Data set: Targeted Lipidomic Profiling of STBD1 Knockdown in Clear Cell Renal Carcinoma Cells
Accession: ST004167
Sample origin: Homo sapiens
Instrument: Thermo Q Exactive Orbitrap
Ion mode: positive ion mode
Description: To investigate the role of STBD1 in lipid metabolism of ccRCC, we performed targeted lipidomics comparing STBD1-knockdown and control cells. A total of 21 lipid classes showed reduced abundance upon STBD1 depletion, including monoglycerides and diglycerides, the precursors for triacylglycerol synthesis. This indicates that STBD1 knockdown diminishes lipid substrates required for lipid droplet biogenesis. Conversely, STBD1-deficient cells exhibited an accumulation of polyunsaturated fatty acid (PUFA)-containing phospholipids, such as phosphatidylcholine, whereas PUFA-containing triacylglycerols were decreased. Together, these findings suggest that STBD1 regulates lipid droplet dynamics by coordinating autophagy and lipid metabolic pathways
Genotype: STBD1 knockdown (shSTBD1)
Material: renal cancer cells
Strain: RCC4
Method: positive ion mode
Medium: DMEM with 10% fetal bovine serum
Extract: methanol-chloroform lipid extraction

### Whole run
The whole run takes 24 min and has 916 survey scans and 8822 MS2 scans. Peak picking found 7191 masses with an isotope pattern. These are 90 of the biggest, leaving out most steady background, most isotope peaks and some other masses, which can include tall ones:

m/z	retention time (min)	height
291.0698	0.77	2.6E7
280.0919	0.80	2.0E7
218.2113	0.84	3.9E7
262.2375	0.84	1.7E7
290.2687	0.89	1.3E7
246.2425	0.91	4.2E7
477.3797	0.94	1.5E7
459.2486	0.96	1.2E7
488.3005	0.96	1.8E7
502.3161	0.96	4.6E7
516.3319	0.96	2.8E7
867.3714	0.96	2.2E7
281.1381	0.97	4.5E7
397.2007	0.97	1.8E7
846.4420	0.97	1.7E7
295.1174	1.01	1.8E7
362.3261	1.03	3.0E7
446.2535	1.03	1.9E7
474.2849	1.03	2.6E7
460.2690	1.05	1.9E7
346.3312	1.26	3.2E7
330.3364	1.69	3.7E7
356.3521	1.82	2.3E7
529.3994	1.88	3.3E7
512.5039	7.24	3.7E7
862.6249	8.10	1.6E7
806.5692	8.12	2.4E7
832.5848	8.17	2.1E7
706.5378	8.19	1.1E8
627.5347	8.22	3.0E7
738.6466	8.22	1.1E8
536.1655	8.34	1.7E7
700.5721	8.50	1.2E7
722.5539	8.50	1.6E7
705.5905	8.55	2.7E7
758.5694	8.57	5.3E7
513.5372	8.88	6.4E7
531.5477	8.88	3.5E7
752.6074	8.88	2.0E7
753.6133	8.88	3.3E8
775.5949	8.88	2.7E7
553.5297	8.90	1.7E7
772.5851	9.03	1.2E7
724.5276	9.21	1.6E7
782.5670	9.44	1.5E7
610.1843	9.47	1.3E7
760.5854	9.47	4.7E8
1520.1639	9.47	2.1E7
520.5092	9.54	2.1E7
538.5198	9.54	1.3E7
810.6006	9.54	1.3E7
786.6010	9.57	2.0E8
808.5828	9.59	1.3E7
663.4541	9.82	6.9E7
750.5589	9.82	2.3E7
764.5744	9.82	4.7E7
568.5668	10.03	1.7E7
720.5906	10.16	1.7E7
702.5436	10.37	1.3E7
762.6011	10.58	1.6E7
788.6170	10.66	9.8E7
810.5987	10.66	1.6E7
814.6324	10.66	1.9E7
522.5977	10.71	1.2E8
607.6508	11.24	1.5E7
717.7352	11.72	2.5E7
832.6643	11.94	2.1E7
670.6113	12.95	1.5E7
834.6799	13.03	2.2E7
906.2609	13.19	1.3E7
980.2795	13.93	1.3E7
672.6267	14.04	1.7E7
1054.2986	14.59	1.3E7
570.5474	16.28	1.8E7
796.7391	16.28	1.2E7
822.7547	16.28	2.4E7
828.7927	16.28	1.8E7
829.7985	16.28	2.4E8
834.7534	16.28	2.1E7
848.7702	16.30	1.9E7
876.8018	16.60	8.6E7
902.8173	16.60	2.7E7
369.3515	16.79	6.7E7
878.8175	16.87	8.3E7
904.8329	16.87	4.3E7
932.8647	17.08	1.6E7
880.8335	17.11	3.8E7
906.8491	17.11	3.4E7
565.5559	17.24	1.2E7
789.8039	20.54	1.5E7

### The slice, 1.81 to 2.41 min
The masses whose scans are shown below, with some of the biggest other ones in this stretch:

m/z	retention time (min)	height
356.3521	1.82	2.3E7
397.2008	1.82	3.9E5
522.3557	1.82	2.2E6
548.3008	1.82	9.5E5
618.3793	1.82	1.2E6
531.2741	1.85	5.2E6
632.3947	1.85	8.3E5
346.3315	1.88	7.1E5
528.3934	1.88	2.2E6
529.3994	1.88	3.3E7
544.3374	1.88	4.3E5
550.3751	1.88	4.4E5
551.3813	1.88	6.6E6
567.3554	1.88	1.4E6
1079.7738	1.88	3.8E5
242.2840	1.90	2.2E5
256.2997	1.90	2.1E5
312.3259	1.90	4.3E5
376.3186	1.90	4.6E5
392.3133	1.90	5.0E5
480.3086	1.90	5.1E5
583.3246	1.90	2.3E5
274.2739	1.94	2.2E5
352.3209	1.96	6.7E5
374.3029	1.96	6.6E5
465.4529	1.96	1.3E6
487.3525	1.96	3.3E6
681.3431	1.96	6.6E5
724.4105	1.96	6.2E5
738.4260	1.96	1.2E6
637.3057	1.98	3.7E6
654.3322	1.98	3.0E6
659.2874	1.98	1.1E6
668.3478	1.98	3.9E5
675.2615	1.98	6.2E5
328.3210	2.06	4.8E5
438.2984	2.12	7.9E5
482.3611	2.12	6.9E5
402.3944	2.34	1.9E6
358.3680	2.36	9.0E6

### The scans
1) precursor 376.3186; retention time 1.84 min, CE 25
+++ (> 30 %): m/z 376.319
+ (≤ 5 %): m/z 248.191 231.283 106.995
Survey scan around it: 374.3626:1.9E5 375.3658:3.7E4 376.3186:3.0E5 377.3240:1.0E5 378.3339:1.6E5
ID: Ion formula C22H43NNaO2+; adduct and structure open. Another ion of the same compound would help confirm this.

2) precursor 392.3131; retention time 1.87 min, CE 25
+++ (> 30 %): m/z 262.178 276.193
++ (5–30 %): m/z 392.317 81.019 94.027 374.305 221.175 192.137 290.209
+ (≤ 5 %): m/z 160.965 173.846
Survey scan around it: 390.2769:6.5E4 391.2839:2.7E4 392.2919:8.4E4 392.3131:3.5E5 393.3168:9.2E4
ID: Formula candidates: C19H42N3O5+ 0.37. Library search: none.

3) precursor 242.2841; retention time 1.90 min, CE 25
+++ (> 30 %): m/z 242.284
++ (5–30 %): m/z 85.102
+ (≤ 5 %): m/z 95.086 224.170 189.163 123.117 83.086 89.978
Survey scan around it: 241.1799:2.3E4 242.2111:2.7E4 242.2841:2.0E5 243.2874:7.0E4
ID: Ion formula C16H36N+; adduct and structure open. Class: Organonitrogen compounds.
Peak assignments:
- 83.086 = C6H11+
- 85.102 = C6H13+
- 242.284 = precursor

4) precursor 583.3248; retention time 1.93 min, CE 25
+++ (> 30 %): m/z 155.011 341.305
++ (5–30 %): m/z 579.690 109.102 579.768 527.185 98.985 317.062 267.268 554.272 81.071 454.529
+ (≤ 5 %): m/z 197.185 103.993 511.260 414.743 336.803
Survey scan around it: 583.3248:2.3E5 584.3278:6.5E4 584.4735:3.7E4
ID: Fragments with one fitting formula: 109.102 C8H13+, 81.071 C6H9+. Formula: undetermined. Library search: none.

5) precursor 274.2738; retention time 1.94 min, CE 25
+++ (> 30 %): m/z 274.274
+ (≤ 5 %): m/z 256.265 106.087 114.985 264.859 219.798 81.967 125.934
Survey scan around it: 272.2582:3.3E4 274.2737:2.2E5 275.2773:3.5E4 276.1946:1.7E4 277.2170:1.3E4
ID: Ion formula probably C16H36NO2+.

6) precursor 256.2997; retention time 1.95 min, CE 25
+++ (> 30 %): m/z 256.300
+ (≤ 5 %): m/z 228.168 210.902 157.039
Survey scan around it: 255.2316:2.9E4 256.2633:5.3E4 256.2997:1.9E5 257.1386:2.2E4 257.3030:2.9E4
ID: Ion formula probably C17H38N+.

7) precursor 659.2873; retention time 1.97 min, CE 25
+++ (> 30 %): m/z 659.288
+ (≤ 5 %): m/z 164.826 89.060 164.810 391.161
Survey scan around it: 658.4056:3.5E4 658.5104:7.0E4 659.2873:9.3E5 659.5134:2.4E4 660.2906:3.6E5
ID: Ion formula probably C33H50NaO8P2+. Another ion of the same compound would help confirm this.

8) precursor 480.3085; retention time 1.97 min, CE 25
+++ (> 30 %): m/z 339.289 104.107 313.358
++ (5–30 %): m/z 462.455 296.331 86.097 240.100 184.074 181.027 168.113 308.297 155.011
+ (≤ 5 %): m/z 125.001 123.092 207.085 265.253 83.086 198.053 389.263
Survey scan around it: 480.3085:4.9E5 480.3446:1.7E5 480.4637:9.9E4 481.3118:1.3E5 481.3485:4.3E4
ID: Ion formula C23H47NO7P+; adduct and structure open.

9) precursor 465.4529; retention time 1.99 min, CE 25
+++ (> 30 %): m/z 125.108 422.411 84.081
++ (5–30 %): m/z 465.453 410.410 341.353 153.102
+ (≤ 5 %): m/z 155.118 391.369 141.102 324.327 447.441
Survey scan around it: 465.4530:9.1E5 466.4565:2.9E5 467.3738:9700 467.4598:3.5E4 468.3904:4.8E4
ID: Fragments with one fitting formula: 125.108 C7H13N2+, 84.081 C5H10N+. Formula: undetermined. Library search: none.

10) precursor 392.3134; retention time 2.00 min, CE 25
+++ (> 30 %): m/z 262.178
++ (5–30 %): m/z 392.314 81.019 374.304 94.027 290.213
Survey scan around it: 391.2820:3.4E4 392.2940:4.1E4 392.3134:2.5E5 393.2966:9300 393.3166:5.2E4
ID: Formula: undetermined. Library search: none.

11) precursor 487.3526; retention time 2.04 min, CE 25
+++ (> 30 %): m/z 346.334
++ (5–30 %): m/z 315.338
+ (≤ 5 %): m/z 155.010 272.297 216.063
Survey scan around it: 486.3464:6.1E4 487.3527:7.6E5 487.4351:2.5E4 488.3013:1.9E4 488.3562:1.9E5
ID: Formula candidates: C29H47N2O4+ 0.44. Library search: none.

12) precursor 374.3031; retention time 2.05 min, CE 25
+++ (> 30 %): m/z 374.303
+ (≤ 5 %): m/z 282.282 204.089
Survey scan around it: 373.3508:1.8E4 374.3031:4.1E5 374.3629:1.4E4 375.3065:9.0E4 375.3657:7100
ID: Ion formula C22H41NNaO2+; adduct and structure open. Another ion of the same compound would help confirm this.

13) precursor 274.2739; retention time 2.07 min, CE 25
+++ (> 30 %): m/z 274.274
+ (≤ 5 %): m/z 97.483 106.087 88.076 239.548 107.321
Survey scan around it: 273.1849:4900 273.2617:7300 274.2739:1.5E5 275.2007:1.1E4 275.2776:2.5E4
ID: Ion formula C16H36NO2+; adduct and structure open. This scan alone may not settle the call.

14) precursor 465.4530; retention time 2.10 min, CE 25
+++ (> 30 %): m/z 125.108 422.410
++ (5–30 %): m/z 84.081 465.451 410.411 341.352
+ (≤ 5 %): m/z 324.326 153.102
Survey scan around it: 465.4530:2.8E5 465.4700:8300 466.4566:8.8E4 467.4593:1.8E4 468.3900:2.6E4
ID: Fragments with one fitting formula: 125.108 C7H13N2+, 84.081 C5H10N+. Formula: undetermined. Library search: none.

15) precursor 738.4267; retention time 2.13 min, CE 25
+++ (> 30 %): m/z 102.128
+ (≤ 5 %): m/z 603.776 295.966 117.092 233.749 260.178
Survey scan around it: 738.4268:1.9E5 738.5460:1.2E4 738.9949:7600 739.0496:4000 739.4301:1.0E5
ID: Fragments with one fitting formula: 102.128 C6H16N+. Formula candidates: C35H64NO15+ 0.54. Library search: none.

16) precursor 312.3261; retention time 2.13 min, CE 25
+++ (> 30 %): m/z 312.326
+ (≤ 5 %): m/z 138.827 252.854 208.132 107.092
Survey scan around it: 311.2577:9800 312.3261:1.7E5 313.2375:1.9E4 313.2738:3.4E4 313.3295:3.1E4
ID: Ion formula probably C20H42NO+. This scan alone may not settle the call.

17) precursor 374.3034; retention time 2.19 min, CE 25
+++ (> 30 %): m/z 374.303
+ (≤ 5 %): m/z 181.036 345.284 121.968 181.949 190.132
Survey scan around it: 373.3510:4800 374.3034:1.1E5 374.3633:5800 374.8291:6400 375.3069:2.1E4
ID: Ion formula C22H41NNaO2+; adduct and structure open. Another ion of the same compound would help confirm this.

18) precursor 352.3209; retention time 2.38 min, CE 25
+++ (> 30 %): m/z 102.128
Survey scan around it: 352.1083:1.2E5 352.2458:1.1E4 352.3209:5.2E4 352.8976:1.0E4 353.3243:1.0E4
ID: Ion formula C22H42NO2+; adduct and structure open.

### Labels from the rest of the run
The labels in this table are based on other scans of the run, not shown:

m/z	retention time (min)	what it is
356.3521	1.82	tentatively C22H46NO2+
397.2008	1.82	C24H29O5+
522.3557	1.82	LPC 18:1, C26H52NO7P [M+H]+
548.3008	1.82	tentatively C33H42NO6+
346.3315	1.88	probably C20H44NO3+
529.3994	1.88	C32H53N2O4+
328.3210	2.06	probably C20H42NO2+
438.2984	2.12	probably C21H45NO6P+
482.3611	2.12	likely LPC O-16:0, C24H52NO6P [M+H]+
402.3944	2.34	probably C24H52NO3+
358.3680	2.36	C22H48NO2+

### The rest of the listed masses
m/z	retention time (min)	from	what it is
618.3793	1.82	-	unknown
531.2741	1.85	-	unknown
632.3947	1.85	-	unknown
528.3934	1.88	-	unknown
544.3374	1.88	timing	probably [M+Na]+ of the molecule that gives 522.3557 (LPC 18:1)
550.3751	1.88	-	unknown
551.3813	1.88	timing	probably [M+Na]+ of the molecule that gives 529.3994 (C32H52N2O4)
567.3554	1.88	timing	probably [M+K]+ of the molecule that gives 529.3994 (C32H52N2O4)
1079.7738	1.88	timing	probably [2M+Na]+ of the molecule that gives 529.3994 (C32H52N2O4)
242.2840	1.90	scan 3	C16H36N+
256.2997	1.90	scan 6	tentatively C17H38N+
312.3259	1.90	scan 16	tentatively C20H42NO+
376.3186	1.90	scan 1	probably C22H43NNaO2+
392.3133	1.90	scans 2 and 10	unknown
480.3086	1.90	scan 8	probably C23H47NO7P+
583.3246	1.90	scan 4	unknown
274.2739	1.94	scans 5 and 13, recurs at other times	tentatively C16H36NO2+ (perhaps background, or a peak's tail)
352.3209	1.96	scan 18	C22H42NO2+
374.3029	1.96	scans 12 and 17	probably C22H41NNaO2+
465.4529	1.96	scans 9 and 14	unknown
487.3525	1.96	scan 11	unknown
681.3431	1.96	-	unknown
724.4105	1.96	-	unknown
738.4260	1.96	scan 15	unknown
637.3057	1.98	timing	probably [M+H]+ of the molecule that gives 659.2874 (tentatively C33H50O8P2)
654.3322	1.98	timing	probably [M+NH4]+ of the molecule that gives 659.2874 (tentatively C33H50O8P2)
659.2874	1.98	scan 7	tentatively C33H50NaO8P2+, which with 637.3057, 654.3322 and 675.2615 fits [M+Na]+ of C33H50O8P2
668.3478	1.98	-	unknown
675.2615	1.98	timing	probably [M+K]+ of the molecule that gives 659.2874 (tentatively C33H50O8P2)

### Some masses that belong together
- At 1.82 min, 2 masses probably come from one molecule, LPC 18:1 (C26H52NO7P): 522.3557 [M+H]+ and 544.3374 [M+Na]+.
- At 1.88 min, 4 masses probably come from one molecule, C32H52N2O4: 529.3994 [M+H]+, 551.3813 [M+Na]+, 567.3554 [M+K]+ and 1079.7738 [2M+Na]+.
- At 1.98 min, 4 masses probably come from one molecule, C33H50O8P2: 659.2874 [M+Na]+, 637.3057 [M+H]+, 654.3322 [M+NH4]+ and 675.2615 [M+K]+.